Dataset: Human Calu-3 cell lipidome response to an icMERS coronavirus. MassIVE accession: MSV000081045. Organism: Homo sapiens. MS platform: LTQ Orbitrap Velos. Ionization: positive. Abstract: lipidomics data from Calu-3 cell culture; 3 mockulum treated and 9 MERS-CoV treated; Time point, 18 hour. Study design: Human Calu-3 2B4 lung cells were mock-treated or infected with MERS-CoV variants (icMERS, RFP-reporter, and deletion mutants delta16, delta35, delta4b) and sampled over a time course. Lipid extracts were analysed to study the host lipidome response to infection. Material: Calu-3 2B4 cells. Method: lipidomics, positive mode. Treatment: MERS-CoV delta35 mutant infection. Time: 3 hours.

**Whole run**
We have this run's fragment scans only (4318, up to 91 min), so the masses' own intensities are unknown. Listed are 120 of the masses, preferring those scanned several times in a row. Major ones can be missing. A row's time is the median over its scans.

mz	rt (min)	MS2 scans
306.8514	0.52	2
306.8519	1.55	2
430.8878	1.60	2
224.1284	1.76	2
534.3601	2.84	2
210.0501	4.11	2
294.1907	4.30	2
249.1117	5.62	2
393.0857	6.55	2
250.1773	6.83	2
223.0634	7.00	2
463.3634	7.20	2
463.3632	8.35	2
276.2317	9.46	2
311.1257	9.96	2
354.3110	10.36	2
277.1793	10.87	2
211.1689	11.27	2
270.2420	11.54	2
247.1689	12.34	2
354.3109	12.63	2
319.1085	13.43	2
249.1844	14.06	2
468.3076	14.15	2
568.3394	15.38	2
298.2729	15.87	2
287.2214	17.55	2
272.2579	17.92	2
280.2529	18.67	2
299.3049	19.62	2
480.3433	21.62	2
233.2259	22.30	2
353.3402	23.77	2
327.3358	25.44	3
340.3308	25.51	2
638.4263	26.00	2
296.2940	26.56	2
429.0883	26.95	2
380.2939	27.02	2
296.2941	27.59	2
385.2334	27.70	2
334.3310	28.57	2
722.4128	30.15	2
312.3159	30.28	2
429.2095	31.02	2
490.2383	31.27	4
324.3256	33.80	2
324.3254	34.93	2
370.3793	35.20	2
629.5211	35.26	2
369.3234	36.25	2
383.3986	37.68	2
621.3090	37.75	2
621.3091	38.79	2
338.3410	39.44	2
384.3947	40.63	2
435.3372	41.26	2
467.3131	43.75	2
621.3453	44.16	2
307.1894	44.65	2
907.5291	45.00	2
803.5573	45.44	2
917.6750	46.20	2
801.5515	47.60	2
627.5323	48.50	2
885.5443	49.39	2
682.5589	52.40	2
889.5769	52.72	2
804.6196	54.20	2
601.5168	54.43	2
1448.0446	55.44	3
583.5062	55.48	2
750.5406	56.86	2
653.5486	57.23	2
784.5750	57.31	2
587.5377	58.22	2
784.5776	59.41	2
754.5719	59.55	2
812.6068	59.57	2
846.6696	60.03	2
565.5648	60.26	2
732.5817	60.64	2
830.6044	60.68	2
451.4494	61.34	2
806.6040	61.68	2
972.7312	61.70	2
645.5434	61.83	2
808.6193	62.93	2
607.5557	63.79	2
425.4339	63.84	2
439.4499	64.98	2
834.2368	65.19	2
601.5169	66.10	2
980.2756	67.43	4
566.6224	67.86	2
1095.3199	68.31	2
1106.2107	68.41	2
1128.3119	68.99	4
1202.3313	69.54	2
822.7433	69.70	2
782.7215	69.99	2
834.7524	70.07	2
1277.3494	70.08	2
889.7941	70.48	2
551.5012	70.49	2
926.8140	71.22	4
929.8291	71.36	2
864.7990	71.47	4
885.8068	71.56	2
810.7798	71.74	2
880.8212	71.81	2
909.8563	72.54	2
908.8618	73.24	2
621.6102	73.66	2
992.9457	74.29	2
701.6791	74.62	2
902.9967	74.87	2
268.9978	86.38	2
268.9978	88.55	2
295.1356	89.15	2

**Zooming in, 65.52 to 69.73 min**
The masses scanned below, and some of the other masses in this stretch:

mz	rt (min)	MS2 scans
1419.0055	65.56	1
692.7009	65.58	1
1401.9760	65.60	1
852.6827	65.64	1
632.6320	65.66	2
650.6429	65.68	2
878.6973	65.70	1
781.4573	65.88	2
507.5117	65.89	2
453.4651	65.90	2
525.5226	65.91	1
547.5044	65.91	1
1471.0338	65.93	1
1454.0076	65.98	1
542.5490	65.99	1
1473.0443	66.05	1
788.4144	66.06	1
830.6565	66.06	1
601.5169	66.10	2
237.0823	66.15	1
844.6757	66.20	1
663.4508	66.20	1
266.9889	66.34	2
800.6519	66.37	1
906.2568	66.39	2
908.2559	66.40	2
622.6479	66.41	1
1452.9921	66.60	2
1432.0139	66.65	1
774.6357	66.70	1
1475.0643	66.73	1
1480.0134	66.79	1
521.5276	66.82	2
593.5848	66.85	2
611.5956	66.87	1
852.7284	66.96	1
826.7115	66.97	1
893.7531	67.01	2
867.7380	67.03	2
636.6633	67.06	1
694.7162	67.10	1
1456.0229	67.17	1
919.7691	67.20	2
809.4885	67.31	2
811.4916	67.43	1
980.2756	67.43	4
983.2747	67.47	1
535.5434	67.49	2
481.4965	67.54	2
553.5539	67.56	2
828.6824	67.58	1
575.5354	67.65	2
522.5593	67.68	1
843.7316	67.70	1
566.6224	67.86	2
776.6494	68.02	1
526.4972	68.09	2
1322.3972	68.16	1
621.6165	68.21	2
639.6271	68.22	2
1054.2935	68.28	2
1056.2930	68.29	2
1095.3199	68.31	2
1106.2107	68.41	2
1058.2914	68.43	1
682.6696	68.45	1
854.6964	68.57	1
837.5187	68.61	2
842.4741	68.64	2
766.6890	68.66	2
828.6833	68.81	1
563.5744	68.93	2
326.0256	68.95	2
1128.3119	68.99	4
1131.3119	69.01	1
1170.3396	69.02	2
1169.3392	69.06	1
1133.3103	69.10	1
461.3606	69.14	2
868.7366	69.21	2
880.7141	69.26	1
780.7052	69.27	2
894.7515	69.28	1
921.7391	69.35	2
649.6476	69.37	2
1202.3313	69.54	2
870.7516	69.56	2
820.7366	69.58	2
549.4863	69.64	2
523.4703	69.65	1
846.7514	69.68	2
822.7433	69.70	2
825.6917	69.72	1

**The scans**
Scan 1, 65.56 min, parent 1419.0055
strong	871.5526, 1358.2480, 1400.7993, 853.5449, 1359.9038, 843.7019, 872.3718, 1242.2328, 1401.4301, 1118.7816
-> Best ion formula, uncertain: C77H146NO17P2+. A better scan would help confirm this. Much of the strong signal is not assigned to this ion.

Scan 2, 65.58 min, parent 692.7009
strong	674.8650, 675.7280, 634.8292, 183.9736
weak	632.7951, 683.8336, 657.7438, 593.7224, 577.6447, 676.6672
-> Reads as inorganic or metal-containing ion.

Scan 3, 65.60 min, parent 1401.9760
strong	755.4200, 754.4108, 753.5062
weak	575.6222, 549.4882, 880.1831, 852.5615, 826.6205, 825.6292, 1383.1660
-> Best ion formula, uncertain: C77H143O17P2+. This ion alone may not settle the call. Much of the strong signal is not assigned to this ion.

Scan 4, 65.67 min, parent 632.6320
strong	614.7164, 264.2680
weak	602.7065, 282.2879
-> Best ion formula, uncertain: C42H82NO2+. Much of the strong signal is not assigned to this ion.

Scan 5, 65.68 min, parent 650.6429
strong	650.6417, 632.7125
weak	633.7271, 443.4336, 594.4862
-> The ion is C42H84NO3+. A better scan would help confirm this.

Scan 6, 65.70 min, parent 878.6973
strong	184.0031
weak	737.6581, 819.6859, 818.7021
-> Best ion formula, uncertain: C52H97NO7P+. A better scan would help confirm this.
Assigned peaks: m/z 819.6859 C50H94NO5P+•

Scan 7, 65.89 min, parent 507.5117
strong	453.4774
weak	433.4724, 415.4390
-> Best ion formula, uncertain: C34H67O2+. A better scan would help confirm this.

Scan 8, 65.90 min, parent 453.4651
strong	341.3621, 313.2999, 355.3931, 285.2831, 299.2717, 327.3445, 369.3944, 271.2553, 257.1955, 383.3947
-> Best ion formula, uncertain: C30H61O2+. Much of the strong signal is not assigned to this ion.

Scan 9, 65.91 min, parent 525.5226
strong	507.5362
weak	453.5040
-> Best ion formula, uncertain: C34H69O3+. This ion alone may not settle the call. Much of the strong signal is not assigned to this ion.

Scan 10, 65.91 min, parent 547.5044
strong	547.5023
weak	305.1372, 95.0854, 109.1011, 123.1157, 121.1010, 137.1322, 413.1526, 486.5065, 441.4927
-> Best ion formula, uncertain: C34H68NaO3+. This ion alone may not settle the call.
Assigned peaks: m/z 547.5023 C34H68NaO3+ precursor | m/z 137.1322 C10H17+ | m/z 123.1157 C9H15+ | m/z 121.1010 C9H13+ | m/z 109.1011 C8H13+ | m/z 95.0854 C7H11+

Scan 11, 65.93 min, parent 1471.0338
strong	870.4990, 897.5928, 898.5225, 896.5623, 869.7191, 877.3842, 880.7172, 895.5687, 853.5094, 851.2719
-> Best ion formula, uncertain: C81H150NO17P2+. Much of the strong signal is not assigned to this ion.

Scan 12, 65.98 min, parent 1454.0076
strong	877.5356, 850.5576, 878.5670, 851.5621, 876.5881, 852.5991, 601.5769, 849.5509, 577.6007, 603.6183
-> Best ion formula, uncertain: C81H147O17P2+. This ion alone may not settle the call. Much of the strong signal is not assigned to this ion.

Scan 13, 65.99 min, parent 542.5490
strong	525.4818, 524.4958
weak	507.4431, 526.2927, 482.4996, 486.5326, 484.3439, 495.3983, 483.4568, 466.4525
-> Best ion formula, uncertain: C34H72NO3+. A better scan would help confirm this. Much of the strong signal is not assigned to this ion.

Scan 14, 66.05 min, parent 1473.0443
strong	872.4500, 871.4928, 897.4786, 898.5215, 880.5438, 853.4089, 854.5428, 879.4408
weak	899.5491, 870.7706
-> Best ion formula, uncertain: C81H152NO17P2+. A better scan would help confirm this. Much of the strong signal is not assigned to this ion.

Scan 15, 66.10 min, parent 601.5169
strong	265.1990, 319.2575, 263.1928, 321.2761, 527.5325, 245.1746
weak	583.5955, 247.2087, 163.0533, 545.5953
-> Best ion formula, uncertain: C39H69O4+. A better scan would help confirm this.

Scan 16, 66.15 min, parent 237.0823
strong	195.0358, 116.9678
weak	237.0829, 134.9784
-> Reads as inorganic or metal-containing ion.

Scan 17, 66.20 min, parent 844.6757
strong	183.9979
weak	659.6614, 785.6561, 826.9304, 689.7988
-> Best ion formula, uncertain: C48H95NO8P+. A better scan would help confirm this. Much of the strong signal is not assigned to this ion.

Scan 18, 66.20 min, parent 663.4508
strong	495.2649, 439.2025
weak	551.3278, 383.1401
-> Likely Tris(2,4-di-tert-butylphenyl)phosphate, CC(C)(C)c1ccc(OP(=O)(Oc2ccc(C(C)(C)C)cc2C(C)(C)C)Oc2ccc(C(C)(C)C)cc2C(C)(C)C)c(C(C)(C)C)c1 or a close isomer (C42H63O4P, [M+H]+).
Ranked candidates for C42H63O4P [M+H]+: Tris(2,4-di-tert-butylphenyl)phosphate, CC(C)(C)c1ccc(OP(=O)(Oc2ccc(C(C)(C)C)cc2C(C)(C)C)Oc2ccc(C(C)(C)C)cc2C(C)(C)C)c(C(C)(C)C)c1, p=0.43 | tris(3,5-ditert-butylphenyl) phosphate, CC(C)(C)c1cc(OP(=O)(Oc2cc(C(C)(C)C)cc(C(C)(C)C)c2)Oc2cc(C(C)(C)C)cc(C(C)(C)C)c2)cc(C(C)(C)C)c1, p=0.03 | something else, p=0.54
Assigned peaks: m/z 551.3278 C34H48O4P+ | m/z 495.2649 C30H40O4P+ | m/z 439.2025 C26H32O4P+ | m/z 383.1401 C22H24O4P+

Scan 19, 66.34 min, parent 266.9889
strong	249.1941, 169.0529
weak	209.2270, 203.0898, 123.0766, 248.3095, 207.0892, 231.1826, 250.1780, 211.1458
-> Reads as inorganic or metal-containing ion. A better scan would help confirm this.

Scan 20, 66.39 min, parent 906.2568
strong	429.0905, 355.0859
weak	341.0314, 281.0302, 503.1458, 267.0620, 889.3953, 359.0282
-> Reads as siloxane background ion.

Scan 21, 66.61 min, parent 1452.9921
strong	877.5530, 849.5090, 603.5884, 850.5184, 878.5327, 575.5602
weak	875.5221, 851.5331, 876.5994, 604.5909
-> Best ion formula, uncertain: C79H146NaO17P2+. The selected precursor is its M+1 isotope peak.

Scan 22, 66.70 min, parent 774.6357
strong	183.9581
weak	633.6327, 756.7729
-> Best ion formula, uncertain: C44H89NO7P+. A better scan would help confirm this. Much of the strong signal is not assigned to this ion.

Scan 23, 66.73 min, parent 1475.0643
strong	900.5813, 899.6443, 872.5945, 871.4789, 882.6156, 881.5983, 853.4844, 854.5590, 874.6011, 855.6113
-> Best ion formula, uncertain: C81H154NO17P2+. Much of the strong signal is not assigned to this ion.

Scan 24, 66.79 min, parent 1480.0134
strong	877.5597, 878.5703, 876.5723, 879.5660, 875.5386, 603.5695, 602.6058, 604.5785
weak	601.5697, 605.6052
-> Best ion formula, uncertain: C81H148NaO17P2+. The selected precursor is its M+2 isotope peak.

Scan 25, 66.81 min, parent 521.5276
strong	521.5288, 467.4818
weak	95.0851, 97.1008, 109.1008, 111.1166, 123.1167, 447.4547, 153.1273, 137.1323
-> Reads as inorganic or metal-containing ion. A better scan would help confirm this.

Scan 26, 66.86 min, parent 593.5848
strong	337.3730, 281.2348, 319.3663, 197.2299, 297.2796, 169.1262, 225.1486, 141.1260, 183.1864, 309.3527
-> Best ion formula, uncertain: C39H77O3+. A better scan would help confirm this.

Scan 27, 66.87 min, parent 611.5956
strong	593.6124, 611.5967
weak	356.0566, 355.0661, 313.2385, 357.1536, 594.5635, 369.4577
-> The ion is C39H79O4+. A better scan would help confirm this. Much of the strong signal is not assigned to this ion.

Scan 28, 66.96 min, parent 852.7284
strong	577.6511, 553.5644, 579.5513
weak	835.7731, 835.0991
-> The ion is C51H98NO8+. A better scan would help confirm this.

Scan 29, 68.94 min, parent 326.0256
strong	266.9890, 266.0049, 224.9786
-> Formula candidates: C12H12N3O4S2+, score 0.90. If right, neutral C12H11N3O4S2, [M+H]+. If C12H12N3O4S2+: assigned product ions: 266.9890 C10H7N2O3S2+, 266.0049 C10H8N3O2S2+, 224.9786 C8H5N2O2S2+. Losses from the precursor: C2H4O2 to 266.0049.

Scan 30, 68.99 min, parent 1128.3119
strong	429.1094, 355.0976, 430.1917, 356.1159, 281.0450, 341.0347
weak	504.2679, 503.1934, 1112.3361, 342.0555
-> Reads as siloxane background ion. A better scan would help confirm this.

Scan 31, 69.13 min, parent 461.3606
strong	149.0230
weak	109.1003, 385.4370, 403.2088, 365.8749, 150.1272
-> Likely formula C29H48O4 ([M+H]+, ion C29H49O4+). Likely class: Benzene and substituted derivatives. A better scan would help confirm this.
Ranked candidates for C29H48O4 [M+H]+: 1-O-decyl 2-O-undecyl benzene-1,2-dicarboxylate, CCCCCCCCCCCOC(=O)c1ccccc1C(=O)OCCCCCCCCCC, p=0.09 | 2-henicosoxycarbonylbenzoic acid, CCCCCCCCCCCCCCCCCCCCCOC(=O)c1ccccc1C(=O)O, p=0.05 | something else, p=0.86
Assigned peaks: m/z 149.0230 C8H5O3+ | m/z 109.1003 C8H13+

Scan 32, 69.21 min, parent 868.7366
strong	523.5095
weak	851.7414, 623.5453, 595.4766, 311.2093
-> Best ion formula, uncertain: C55H98NO6+. A better scan would help confirm this.

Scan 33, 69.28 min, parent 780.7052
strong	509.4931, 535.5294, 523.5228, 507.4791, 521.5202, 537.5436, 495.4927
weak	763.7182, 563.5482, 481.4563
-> Best ion formula, uncertain: C48H94NO6+.

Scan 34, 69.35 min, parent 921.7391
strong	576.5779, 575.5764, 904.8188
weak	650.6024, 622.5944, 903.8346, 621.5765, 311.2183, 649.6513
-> Best ion formula, uncertain: C54H102N2O7P+. This ion alone may not settle the call.

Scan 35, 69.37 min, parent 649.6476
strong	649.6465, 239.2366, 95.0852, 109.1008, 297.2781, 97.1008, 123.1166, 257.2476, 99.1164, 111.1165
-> Best ion formula, uncertain: C43H85O3+. This ion alone may not settle the call.
Assigned peaks: m/z 649.6465 C43H85O3+ precursor | m/z 297.2781 C19H37O2+ | m/z 257.2476 C16H33O2+ | m/z 239.2366 C16H31O+ | m/z 123.1166 C9H15+ | m/z 111.1165 C8H15+ | m/z 109.1008 C8H13+ | m/z 99.1164 C7H15+ | m/z 97.1008 C7H13+ | m/z 95.0852 C7H11+

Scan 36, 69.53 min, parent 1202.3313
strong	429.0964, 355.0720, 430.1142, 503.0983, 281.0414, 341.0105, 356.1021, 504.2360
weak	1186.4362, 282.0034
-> Reads as siloxane background ion. A better scan would help confirm this.

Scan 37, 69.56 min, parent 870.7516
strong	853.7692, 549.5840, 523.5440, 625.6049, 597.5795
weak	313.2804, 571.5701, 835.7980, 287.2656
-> Best ion formula, uncertain: C55H100NO6+.

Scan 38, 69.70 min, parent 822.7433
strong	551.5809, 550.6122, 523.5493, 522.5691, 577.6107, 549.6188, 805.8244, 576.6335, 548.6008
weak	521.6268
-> Best ion formula, uncertain: C51H98NO6+. The selected precursor is its M+2 isotope peak.

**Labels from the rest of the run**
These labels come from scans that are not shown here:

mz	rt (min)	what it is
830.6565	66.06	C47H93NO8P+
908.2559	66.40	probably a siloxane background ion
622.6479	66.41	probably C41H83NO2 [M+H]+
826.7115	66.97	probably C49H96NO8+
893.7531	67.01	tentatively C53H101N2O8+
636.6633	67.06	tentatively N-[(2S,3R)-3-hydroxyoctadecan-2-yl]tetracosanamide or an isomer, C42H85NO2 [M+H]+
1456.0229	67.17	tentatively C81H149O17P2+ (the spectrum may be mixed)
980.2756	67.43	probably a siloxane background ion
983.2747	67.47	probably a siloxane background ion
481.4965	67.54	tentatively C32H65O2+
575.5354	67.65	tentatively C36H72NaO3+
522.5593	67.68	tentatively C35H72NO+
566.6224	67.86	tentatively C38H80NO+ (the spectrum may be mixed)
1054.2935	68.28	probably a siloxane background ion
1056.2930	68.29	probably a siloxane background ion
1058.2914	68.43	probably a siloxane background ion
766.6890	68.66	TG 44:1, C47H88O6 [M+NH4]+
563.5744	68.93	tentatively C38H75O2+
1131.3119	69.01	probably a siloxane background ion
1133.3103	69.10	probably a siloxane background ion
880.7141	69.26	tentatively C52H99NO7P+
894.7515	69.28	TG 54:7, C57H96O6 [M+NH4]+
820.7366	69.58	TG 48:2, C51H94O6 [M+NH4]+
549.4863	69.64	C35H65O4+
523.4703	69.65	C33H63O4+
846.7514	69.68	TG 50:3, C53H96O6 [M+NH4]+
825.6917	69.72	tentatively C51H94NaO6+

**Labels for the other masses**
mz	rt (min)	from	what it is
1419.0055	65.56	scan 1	tentatively C77H146NO17P2+ (the spectrum may be mixed)
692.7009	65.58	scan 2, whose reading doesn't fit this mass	unknown
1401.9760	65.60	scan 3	tentatively C77H143O17P2+ (the spectrum may be mixed)
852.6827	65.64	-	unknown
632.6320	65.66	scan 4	tentatively C42H82NO2+ (the spectrum may be mixed)
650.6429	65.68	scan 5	probably C42H84NO3+
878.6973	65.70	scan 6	tentatively C52H97NO7P+
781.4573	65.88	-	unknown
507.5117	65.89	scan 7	tentatively C34H67O2+
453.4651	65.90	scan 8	tentatively C30H61O2+ (the spectrum may be mixed)
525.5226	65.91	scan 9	tentatively C34H69O3+ (the spectrum may be mixed)
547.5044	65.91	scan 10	tentatively C34H68NaO3+
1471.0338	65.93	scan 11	tentatively C81H150NO17P2+ (the spectrum may be mixed)
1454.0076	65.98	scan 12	tentatively C81H147O17P2+ (the spectrum may be mixed)
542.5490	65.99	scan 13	tentatively C34H72NO3+ (the spectrum may be mixed)
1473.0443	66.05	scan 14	tentatively C81H152NO17P2+ (the spectrum may be mixed)
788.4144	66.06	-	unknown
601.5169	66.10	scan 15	tentatively C39H69O4+
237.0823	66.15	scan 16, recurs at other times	probably an inorganic or metal-containing ion (perhaps background, or a peak's tail)
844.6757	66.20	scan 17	tentatively C48H95NO8P+ (the spectrum may be mixed)
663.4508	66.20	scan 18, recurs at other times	likely Tris(2,4-di-tert-butylphenyl)phosphate or an isomer, C42H63O4P [M+H]+, usually a lab contaminant (perhaps background, or a peak's tail)
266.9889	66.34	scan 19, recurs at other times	probably an inorganic or metal-containing ion (perhaps background, or a peak's tail)
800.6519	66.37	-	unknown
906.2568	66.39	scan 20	probably a siloxane background ion
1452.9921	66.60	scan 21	perhaps an isotope peak of C79H146NaO17P2+
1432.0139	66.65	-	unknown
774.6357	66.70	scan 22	tentatively C44H89NO7P+ (the spectrum may be mixed)
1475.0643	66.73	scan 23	tentatively C81H154NO17P2+ (the spectrum may be mixed)
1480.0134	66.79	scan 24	perhaps an isotope peak of C81H148NaO17P2+
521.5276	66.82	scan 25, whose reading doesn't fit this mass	unknown
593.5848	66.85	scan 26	tentatively C39H77O3+
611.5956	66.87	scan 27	probably C39H79O4+ (the spectrum may be mixed)
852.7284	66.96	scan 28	probably C51H98NO8+
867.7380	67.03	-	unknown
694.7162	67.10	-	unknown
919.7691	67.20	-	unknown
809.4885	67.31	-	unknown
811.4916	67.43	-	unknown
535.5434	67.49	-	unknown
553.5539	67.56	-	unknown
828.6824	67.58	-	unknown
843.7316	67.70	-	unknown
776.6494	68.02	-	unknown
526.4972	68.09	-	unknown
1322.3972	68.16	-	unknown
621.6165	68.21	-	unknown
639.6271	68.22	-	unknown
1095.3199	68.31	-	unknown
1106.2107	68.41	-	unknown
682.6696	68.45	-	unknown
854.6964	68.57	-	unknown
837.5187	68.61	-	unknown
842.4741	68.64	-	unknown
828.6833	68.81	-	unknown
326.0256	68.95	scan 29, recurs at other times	unknown (perhaps background, or a peak's tail)
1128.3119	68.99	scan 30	probably a siloxane background ion
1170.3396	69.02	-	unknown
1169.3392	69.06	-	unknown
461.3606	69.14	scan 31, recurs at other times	probably C29H48O4 [M+H]+ (perhaps background, or a peak's tail)
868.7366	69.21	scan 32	tentatively C55H98NO6+
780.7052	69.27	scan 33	tentatively C48H94NO6+
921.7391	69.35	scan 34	tentatively C54H102N2O7P+
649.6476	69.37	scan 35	tentatively C43H85O3+
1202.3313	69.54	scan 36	probably a siloxane background ion
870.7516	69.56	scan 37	tentatively C55H100NO6+
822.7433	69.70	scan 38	perhaps an isotope peak of C51H98NO6+